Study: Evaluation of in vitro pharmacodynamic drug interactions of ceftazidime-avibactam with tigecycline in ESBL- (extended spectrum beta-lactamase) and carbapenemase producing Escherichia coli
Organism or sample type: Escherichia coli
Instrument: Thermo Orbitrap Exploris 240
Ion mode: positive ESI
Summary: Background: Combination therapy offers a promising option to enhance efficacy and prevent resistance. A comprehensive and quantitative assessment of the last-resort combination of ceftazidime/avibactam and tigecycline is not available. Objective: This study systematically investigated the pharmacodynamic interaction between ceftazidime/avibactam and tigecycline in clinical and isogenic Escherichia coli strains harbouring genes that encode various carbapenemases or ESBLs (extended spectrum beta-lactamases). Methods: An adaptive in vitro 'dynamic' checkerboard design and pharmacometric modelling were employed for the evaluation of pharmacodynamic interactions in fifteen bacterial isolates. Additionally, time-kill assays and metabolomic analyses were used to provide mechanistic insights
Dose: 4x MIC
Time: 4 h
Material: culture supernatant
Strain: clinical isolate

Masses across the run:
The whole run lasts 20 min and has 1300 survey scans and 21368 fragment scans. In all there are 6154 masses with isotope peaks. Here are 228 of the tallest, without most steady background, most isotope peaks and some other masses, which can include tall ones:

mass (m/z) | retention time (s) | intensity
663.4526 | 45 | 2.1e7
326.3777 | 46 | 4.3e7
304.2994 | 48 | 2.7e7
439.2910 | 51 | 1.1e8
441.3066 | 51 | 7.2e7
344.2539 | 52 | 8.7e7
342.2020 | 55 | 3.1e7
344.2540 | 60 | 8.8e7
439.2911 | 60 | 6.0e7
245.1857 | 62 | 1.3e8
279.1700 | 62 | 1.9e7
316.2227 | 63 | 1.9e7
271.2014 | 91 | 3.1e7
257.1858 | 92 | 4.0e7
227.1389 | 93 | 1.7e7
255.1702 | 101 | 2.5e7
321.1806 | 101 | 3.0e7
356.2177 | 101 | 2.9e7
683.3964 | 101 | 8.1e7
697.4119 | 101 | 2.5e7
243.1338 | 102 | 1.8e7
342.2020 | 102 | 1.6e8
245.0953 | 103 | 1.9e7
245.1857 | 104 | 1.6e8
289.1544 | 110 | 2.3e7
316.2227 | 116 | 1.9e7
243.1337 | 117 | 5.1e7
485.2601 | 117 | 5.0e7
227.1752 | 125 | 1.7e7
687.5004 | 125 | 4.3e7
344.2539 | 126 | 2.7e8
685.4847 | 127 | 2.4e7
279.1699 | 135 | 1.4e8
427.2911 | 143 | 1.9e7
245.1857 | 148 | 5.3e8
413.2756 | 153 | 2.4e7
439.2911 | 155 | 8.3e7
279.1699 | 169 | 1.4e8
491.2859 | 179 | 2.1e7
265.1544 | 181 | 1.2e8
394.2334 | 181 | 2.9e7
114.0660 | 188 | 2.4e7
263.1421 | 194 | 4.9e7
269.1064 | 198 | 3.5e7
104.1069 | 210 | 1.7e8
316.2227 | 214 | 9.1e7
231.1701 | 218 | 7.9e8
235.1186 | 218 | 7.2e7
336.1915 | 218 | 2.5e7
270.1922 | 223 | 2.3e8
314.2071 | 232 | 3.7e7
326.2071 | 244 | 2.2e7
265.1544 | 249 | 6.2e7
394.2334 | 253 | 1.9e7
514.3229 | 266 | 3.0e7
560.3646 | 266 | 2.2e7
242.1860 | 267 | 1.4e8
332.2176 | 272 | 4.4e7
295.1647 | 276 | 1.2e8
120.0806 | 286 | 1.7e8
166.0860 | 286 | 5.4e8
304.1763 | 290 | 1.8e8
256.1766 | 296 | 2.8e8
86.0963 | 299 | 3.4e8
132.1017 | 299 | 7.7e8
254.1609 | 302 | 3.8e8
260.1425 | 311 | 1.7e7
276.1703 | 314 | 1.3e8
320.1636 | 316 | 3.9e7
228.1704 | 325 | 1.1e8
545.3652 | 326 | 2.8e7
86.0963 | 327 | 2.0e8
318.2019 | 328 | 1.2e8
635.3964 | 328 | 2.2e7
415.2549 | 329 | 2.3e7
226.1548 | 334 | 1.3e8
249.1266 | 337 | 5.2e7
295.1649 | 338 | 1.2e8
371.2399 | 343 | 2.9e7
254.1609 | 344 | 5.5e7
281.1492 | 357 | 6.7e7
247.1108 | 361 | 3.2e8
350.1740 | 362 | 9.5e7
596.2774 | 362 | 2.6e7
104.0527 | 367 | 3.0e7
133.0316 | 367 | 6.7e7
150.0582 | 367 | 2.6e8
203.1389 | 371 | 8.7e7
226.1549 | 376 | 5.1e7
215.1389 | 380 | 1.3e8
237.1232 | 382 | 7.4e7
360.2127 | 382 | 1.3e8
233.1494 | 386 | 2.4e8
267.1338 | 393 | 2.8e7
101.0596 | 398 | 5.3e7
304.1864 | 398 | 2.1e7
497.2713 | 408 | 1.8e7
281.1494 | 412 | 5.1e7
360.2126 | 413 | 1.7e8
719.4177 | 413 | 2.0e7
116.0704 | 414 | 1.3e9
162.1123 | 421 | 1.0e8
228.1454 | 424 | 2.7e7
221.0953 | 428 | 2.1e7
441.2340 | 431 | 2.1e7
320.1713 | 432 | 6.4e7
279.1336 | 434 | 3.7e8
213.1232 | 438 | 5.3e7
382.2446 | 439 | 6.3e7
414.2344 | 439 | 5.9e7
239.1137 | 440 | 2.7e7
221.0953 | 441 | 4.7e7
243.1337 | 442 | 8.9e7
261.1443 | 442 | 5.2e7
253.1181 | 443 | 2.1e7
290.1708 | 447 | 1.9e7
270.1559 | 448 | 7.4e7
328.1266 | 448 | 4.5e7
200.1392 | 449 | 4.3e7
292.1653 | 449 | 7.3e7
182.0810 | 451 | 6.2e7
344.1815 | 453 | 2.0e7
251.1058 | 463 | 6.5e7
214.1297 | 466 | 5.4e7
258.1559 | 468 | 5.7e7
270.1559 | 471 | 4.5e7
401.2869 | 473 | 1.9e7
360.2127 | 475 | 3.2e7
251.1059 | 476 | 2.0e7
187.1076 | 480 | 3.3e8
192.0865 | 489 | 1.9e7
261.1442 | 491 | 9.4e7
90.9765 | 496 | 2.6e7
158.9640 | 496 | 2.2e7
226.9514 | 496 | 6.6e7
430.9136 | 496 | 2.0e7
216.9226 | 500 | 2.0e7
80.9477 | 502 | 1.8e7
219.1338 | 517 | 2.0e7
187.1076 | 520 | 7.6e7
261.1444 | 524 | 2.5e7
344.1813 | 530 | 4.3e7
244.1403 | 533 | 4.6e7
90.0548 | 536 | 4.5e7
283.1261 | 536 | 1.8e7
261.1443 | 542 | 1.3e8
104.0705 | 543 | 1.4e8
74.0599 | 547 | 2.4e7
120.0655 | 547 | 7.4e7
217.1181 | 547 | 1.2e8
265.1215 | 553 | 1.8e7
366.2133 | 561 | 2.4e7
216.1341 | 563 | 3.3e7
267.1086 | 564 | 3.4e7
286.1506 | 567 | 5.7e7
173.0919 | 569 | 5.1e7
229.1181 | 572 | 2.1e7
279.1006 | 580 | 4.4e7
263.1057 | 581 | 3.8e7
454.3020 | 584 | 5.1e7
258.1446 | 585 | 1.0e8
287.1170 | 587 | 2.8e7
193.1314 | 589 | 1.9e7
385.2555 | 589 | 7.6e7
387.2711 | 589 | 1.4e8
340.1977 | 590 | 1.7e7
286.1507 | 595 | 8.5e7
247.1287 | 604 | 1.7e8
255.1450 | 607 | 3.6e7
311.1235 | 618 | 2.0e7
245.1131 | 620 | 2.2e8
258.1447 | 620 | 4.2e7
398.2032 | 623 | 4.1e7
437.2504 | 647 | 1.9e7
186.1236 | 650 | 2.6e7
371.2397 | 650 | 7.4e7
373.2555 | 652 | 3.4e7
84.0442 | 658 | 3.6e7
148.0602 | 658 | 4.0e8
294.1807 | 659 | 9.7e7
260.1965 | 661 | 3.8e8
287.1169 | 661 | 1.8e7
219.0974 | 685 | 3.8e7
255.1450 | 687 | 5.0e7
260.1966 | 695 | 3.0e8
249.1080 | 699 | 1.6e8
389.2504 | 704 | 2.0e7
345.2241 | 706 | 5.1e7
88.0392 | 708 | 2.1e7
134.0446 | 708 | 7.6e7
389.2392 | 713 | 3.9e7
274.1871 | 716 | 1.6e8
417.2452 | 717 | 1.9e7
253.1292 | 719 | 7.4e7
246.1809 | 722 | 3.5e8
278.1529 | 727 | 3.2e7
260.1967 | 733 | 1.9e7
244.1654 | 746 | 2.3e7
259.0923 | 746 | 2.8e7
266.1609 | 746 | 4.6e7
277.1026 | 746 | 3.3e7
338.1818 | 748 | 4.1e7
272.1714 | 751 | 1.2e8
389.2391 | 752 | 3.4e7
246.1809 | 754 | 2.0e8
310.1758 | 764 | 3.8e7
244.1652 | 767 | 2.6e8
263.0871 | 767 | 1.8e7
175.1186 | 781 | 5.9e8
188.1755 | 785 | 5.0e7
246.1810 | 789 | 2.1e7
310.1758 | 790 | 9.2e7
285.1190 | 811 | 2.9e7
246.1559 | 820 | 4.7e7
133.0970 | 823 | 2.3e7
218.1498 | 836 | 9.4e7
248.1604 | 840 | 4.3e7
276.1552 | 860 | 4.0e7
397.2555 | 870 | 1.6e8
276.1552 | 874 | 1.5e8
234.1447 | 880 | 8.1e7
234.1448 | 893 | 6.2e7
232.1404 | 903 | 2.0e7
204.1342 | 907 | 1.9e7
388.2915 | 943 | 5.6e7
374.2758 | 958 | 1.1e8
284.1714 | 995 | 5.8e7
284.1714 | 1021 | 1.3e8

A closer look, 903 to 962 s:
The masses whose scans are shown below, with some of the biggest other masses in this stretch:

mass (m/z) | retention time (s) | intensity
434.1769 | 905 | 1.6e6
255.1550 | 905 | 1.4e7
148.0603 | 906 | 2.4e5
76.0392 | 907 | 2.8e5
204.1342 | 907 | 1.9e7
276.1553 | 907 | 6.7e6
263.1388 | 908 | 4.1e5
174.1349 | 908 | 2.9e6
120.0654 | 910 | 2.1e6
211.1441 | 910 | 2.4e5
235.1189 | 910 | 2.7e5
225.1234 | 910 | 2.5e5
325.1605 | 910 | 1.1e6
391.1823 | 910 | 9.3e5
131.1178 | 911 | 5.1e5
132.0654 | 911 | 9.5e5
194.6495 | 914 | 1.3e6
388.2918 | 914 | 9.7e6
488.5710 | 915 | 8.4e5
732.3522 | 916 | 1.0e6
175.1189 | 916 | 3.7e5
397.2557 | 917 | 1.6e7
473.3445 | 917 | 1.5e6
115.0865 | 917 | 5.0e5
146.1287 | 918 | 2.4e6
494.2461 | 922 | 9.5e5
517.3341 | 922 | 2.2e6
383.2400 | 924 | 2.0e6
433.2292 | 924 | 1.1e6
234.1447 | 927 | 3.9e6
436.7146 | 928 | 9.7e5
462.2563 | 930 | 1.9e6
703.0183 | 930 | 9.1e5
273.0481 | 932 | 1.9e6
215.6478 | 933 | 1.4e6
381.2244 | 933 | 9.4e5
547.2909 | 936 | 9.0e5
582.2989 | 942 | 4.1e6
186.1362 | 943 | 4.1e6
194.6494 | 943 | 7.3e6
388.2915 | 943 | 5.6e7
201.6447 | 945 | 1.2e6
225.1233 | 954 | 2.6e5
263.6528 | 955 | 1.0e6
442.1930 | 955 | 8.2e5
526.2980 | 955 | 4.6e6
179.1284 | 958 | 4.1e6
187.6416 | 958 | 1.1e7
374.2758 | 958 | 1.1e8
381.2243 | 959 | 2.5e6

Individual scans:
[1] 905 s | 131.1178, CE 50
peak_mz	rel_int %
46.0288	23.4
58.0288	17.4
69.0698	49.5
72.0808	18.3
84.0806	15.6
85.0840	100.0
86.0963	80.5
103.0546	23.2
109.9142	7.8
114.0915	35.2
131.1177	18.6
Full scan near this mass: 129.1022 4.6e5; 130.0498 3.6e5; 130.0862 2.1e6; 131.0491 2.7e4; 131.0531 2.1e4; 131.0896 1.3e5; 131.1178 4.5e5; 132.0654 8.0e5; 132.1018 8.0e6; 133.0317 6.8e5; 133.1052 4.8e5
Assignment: Ion C6H15N2O+, likely [M+H]+ of C6H14N2O; structure open. Confidence 0.96. Likely class: Carboxylic acids and derivatives.
Assigned peaks: m/z 46.0288 CH4NO+ (C5H11N lost) | m/z 58.0288 C2H4NO+ (C4H11N lost) | m/z 69.0698 C5H9+ (CH6N2O lost) | m/z 72.0808 C4H10N+ (C2H5NO lost) | m/z 84.0806 C5H10N+ (CH5NO lost) | m/z 86.0963 C5H12N+ (CH3NO lost) | m/z 114.0915 C6H12NO+ (NH3 lost) | m/z 131.1177 precursor
Possible structures for C6H14N2O [M+H]+ (probability): N-(5-aminopentyl)formamide, NCCCCCNC=O (0.45) | not listed (0.55)

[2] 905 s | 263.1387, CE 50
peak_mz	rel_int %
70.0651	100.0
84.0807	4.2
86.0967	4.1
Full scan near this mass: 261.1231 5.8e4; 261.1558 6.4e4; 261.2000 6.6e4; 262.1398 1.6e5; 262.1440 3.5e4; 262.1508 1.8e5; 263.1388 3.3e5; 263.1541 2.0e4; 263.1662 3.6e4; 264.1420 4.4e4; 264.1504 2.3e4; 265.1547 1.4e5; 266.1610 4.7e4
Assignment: Ion C14H19N2O3+, likely [M+H]+ of C14H18N2O3; structure open. Confidence 0.88.
Assigned peaks: m/z 70.0651 C4H8N+ (C10H11NO3 lost) | m/z 84.0807 C5H10N+ (C9H9NO3 lost) | m/z 86.0967 C5H12N+ (C9H7NO3 lost)

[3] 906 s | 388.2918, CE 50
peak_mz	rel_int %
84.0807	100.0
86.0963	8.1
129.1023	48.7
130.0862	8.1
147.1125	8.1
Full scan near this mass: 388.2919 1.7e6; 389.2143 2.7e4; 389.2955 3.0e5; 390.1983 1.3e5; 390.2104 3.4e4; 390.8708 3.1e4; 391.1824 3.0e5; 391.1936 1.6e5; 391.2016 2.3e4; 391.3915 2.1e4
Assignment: Ion C18H38N5O4+, likely [M+H]+ of C18H37N5O4; structure open. Confidence 0.99.
Assigned peaks: m/z 84.0807 C5H10N+ | m/z 86.0963 C5H12N+ | m/z 129.1023 C6H13N2O+ | m/z 130.0862 C6H12NO2+ | m/z 147.1125 C6H15N2O2+
Possible structures for C18H37N5O4 [M+H]+ (probability): lysylleucyllysine, CC(C)CC(NC(=O)C(N)CCCCN)C(=O)NC(CCCCN)C(=O)O (0.13) | leucyllysyllysine, CC(C)CC(N)C(=O)NC(CCCCN)C(=O)NC(CCCCN)C(=O)O (0.04) | lysylisoleucyllysine, CCC(C)C(NC(=O)C(N)CCCCN)C(=O)NC(CCCCN)C(=O)O (0.04) | not listed (0.79)

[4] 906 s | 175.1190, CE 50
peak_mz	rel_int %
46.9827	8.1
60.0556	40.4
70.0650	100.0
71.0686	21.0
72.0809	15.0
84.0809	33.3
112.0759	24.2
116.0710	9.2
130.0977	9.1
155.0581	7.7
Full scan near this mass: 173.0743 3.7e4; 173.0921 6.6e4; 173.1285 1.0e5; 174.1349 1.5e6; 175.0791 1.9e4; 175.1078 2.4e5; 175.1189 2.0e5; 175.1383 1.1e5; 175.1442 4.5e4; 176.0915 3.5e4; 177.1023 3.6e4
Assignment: [M+H]+ of C6H14N4O2, probably Arginine, NC(N)=NCCCC(N)C(=O)O. Confidence 0.73. Likely class: Carboxylic acids and derivatives. The spectrum may be mixed.
Assigned peaks: m/z 70.0650 C4H8N+ (C2H7N3O2 lost) | m/z 72.0809 C4H10N+ (C2H5N3O2 lost) | m/z 84.0809 C5H10N+ (CH5N3O2 lost) | m/z 116.0710 C5H10NO2+ from *CCCC(N)C(=O)O | m/z 130.0977 C5H12N3O+ (CH3NO lost)
Possible structures for C6H14N4O2 [M+H]+ (probability): Arginine, NC(N)=NCCCC(N)C(=O)O (0.73) | not listed (0.27)

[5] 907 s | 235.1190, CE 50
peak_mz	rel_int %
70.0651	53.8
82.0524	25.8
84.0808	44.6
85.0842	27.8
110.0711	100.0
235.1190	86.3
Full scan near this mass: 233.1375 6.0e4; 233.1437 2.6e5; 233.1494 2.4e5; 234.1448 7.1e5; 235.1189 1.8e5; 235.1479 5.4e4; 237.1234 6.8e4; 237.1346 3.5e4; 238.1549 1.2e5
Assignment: [M+H]+ of C11H14N4O2, probably Cyclo(his-pro), O=C1C(Cc2cnc[nH]2)N=C(O)C2CCCN12. Confidence 0.88. Likely class: Carboxylic acids and derivatives.
Assigned peaks: m/z 70.0651 C4H8N+ pyrrolinium (proline/pyrrolidine immonium) | m/z 84.0808 C5H10N+ (C6H5N3O2 lost) | m/z 110.0711 C5H8N3+ histidine immonium | m/z 235.1190 precursor
Possible structures for C11H14N4O2 [M+H]+ (probability): Cyclo(his-pro), O=C1C(Cc2cnc[nH]2)N=C(O)C2CCCN12 (0.88) | not listed (0.12)

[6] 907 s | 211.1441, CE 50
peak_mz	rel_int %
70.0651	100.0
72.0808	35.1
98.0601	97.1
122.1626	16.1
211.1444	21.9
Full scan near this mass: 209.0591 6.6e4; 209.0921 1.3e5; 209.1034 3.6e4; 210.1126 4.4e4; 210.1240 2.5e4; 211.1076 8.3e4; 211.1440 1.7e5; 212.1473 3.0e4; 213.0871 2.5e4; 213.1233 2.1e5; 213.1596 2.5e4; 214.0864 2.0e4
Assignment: Ion C11H19N2O2+, likely [M+H]+ of C11H18N2O2; structure open. Confidence 0.84. Likely class: Carboxylic acids and derivatives.
Assigned peaks: m/z 70.0651 C4H8N+ (C7H11NO2 lost) | m/z 72.0808 C4H10N+ (C7H9NO2 lost) | m/z 98.0601 C5H8NO+ (C6H11NO lost) | m/z 211.1444 precursor
Possible structures for C11H18N2O2 [M+H]+ (probability): Cyclo(proline-leucine), CC(C)CC1NC(=O)C2CCCN2C1=O (0.34) | not listed (0.66)

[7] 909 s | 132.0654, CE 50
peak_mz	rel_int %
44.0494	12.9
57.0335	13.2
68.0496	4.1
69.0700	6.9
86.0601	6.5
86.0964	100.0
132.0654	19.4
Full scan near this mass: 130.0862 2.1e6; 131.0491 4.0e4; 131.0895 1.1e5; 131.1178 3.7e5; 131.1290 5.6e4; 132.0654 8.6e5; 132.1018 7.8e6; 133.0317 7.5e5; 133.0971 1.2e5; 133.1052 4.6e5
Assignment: Ion formula C5H10NO3+; adduct and structure open. Much of the strong signal is not assigned to this ion. The spectrum may be mixed.

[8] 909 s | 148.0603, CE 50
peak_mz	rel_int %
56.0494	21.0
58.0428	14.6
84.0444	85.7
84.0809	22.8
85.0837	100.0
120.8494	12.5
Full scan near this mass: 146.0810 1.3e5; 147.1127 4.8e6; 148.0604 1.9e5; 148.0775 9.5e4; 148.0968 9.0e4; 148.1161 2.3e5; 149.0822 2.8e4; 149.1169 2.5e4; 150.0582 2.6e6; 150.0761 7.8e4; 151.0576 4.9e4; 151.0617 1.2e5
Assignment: Ion formula C5H10NO4+; adduct and structure open. Possibly formed in the source. The spectrum may be mixed.

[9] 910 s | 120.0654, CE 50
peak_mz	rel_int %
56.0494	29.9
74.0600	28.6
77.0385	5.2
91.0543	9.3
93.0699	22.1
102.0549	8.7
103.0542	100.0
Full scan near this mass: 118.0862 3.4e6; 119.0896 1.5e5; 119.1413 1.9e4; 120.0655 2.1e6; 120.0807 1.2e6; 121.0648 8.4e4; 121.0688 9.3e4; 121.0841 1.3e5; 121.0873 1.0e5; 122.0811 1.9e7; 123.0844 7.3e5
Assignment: Ion formula C4H10NO3+; adduct and structure open.

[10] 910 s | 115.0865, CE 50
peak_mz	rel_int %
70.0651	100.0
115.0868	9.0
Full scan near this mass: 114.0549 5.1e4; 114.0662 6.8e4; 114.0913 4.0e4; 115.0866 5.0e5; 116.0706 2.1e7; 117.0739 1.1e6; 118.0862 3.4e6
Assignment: Ion C5H11N2O+, likely [M+H]+ of C5H10N2O; structure open. Confidence 0.83. Likely class: Carboxylic acids and derivatives.
Assigned peaks: m/z 70.0651 C4H8N+ (CH3NO lost) | m/z 115.0868 precursor
Possible structures for C5H10N2O [M+H]+ (probability): prolinamide, NC(=O)C1CCCN1 (0.17) | 3-aminopiperidin-2-one, NC1CCCNC1=O (0.03) | not listed (0.80)

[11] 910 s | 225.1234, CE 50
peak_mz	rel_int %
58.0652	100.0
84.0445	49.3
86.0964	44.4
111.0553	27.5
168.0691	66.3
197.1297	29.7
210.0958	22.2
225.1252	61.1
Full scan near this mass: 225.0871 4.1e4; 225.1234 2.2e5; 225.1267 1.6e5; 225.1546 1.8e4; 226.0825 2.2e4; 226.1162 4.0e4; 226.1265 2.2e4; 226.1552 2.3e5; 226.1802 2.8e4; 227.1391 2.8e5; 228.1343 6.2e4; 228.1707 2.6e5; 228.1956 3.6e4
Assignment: Mass differences fit CO to 197.1297. Small ions: 111.0553 C5H7N2O+, 86.0964 C5H12N+, 84.0445 C4H6NO+, 58.0652 C3H8N+.

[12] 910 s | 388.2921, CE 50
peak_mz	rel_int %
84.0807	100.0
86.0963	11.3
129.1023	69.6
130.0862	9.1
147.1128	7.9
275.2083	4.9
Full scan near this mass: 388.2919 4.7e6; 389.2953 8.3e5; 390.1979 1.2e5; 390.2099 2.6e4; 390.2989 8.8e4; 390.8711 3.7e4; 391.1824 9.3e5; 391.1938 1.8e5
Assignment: Ion C18H38N5O4+, likely [M+H]+ of C18H37N5O4; structure open. Confidence 0.99.
Assigned peaks: m/z 84.0807 C5H10N+ | m/z 86.0963 C5H12N+ | m/z 129.1023 C6H13N2O+ | m/z 130.0862 C6H12NO2+ | m/z 147.1128 C6H15N2O2+ | m/z 275.2083 C12H27N4O3+ (C6H11NO lost)
Possible structures for C18H37N5O4 [M+H]+ (probability): lysylleucyllysine, CC(C)CC(NC(=O)C(N)CCCCN)C(=O)NC(CCCCN)C(=O)O (0.13) | leucyllysyllysine, CC(C)CC(N)C(=O)NC(CCCCN)C(=O)NC(CCCCN)C(=O)O (0.04) | lysylisoleucyllysine, CCC(C)C(NC(=O)C(N)CCCCN)C(=O)NC(CCCCN)C(=O)O (0.04) | not listed (0.79)

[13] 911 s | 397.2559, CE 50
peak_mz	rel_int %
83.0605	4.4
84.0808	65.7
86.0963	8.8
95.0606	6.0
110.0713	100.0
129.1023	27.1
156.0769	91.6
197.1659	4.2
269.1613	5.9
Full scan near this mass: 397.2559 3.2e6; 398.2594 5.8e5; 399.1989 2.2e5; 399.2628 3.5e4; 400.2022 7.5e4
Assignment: Tentatively CC(C)CC(NC(=O)C(Cc1cnc[nH]1)NC(=O)C(N)CCCCN)C(=O)O or a related isomer (C18H32N6O4, [M+H]+). Confidence 0.53. Likely class: Polypeptides.
Assigned peaks: m/z 83.0605 C4H7N2+ | m/z 84.0808 C5H10N+ | m/z 86.0963 C5H12N+ | m/z 95.0606 C5H7N2+ | m/z 110.0713 C5H8N3+ | m/z 129.1023 C6H13N2O+ | m/z 156.0769 C6H10N3O2+ | m/z 269.1613 C12H21N4O3+ (C6H12N2O lost)

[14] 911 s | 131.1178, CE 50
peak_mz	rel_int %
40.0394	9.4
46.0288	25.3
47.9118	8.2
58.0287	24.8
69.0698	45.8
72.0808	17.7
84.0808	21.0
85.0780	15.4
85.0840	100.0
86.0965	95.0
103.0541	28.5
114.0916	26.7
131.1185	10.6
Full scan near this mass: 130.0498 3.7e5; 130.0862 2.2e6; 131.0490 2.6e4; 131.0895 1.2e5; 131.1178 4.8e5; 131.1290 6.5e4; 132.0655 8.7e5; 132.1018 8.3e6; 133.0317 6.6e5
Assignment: Ion C6H15N2O+, likely [M+H]+ of C6H14N2O; structure open. Confidence 0.95.
Assigned peaks: m/z 46.0288 CH4NO+ (C5H11N lost) | m/z 58.0287 C2H4NO+ (C4H11N lost) | m/z 69.0698 C5H9+ (CH6N2O lost) | m/z 72.0808 C4H10N+ (C2H5NO lost) | m/z 84.0808 C5H10N+ (CH5NO lost) | m/z 86.0965 C5H12N+ (CH3NO lost) | m/z 114.0916 C6H12NO+ (NH3 lost) | m/z 131.1185 precursor
Possible structures for C6H14N2O [M+H]+ (probability): N-(5-aminopentyl)formamide, NCCCCCNC=O (0.45) | not listed (0.55)

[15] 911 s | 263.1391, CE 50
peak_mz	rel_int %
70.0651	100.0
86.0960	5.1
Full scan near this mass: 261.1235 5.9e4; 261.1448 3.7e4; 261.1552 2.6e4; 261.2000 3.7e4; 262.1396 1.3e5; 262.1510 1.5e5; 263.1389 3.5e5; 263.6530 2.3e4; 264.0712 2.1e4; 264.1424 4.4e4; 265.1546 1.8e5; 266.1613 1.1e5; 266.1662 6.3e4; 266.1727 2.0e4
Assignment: Ion C14H19N2O3+, likely [M+H]+ of C14H18N2O3; structure open. Confidence 0.88.
Assigned peaks: m/z 70.0651 C4H8N+ (C10H11NO3 lost) | m/z 86.0960 C5H12N+ (C9H7NO3 lost)

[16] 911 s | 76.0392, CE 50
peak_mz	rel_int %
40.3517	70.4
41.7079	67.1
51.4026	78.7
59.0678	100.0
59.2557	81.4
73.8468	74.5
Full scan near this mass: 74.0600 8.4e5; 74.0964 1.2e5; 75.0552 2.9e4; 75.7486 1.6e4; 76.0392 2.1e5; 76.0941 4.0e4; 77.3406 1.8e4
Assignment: Tentative composition C2H6NO2+. A better scan would help confirm this. Much of the strong signal is not assigned to this ion.

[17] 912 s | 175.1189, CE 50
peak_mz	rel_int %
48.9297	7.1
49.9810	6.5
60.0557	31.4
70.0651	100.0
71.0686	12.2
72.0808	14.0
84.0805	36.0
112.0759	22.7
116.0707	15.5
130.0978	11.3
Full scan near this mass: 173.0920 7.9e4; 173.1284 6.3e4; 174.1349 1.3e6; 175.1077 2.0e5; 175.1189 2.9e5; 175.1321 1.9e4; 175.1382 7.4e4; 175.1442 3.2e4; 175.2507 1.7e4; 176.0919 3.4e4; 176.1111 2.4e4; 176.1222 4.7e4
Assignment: [M+H]+ of C6H14N4O2, probably Arginine, NC(N)=NCCCC(N)C(=O)O. Confidence 0.81. Likely class: Carboxylic acids and derivatives. The spectrum may be mixed.
Assigned peaks: m/z 70.0651 C4H8N+ (C2H7N3O2 lost) | m/z 72.0808 C4H10N+ (C2H5N3O2 lost) | m/z 84.0805 C5H10N+ (CH5N3O2 lost) | m/z 116.0707 C5H10NO2+ from *CCCC(N)C(=O)O | m/z 130.0978 C5H12N3O+ (CH3NO lost)
Possible structures for C6H14N4O2 [M+H]+ (probability): Arginine, NC(N)=NCCCC(N)C(=O)O (0.81) | not listed (0.19)

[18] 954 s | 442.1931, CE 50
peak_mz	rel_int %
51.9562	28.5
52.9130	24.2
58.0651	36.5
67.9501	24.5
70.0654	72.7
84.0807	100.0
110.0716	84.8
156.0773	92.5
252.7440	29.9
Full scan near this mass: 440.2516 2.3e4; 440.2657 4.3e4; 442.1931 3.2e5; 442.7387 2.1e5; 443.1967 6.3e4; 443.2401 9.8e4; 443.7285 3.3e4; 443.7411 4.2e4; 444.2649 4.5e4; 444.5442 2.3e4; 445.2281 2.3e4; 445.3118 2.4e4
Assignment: Small ions: 110.0716 C5H8N3+, 84.0807 C5H10N+, 70.0654 C4H8N+, 58.0651 C3H8N+.

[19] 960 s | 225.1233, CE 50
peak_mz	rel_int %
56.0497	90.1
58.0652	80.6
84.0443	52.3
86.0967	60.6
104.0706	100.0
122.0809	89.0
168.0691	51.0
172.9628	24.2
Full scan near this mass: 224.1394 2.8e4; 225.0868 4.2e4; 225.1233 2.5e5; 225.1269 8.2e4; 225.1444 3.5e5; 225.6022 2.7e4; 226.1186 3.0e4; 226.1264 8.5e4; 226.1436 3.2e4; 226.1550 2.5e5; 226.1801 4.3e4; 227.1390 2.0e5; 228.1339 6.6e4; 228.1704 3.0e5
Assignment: Small ions: 104.0706 C4H10NO2+, 86.0967 C5H12N+, 84.0443 C4H6NO+, 58.0652 C3H8N+, 56.0497 C3H6N+. The spectrum may be mixed.

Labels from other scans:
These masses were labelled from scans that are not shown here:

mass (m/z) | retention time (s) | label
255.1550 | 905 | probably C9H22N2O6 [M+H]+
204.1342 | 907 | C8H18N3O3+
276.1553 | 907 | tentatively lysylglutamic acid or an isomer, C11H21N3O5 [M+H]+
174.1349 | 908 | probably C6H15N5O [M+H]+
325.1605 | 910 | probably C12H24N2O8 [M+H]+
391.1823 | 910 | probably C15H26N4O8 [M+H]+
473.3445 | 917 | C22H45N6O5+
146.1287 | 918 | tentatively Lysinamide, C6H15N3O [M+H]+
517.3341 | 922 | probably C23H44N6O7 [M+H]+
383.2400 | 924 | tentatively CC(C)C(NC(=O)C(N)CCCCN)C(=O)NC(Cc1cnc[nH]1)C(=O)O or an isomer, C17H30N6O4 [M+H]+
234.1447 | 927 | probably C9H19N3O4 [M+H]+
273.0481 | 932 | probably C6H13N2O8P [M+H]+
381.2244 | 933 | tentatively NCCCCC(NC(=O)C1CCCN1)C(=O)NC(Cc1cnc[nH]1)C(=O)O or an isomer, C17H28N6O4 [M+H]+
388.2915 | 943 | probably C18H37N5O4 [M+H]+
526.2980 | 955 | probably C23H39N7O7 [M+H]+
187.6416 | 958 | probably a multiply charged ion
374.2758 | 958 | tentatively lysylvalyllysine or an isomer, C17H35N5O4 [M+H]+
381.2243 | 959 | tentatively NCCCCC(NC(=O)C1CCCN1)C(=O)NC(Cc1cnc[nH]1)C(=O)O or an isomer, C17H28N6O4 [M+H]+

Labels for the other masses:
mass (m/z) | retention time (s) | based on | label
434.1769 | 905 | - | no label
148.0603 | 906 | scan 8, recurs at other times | probably C5H10NO4+ (the spectrum may be mixed) (perhaps background, or a peak's tail)
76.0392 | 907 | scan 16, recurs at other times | tentatively C2H6NO2+ (the spectrum may be mixed) (perhaps background, or a peak's tail)
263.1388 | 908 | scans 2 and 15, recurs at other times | probably C14H18N2O3 [M+H]+ (perhaps background, or a peak's tail)
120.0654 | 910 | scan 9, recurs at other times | probably C4H10NO3+ (perhaps background, or a peak's tail)
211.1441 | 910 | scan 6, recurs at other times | probably C11H18N2O2 [M+H]+ (perhaps background, or a peak's tail)
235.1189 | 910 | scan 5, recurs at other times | likely Cyclo(his-pro), C11H14N4O2 [M+H]+ (perhaps background, or a peak's tail)
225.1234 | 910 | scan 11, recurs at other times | no label (perhaps background, or a peak's tail)
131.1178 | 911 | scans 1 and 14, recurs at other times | probably C6H14N2O [M+H]+ (perhaps background, or a peak's tail)
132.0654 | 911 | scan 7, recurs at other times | probably C5H10NO3+ (the spectrum may be mixed) (perhaps background, or a peak's tail)
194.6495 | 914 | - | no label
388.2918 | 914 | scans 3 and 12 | probably C18H37N5O4 [M+H]+
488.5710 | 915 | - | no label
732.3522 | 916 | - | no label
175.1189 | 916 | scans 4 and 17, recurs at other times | likely Arginine, C6H14N4O2 [M+H]+ (the spectrum may be mixed) (perhaps background, or a peak's tail)
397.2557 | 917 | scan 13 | tentatively CC(C)CC(NC(=O)C(Cc1cnc[nH]1)NC(=O)C(N)CCCCN)C(=O)O or an isomer, C18H32N6O4 [M+H]+
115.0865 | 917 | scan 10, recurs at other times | probably C5H10N2O [M+H]+ (perhaps background, or a peak's tail)
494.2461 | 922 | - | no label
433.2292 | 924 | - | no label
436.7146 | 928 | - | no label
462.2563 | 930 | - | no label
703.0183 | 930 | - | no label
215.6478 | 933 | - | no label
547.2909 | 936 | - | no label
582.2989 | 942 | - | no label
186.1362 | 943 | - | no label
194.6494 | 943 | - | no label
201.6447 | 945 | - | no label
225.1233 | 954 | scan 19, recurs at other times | no label (perhaps background, or a peak's tail)
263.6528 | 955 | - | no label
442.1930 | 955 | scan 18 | no label
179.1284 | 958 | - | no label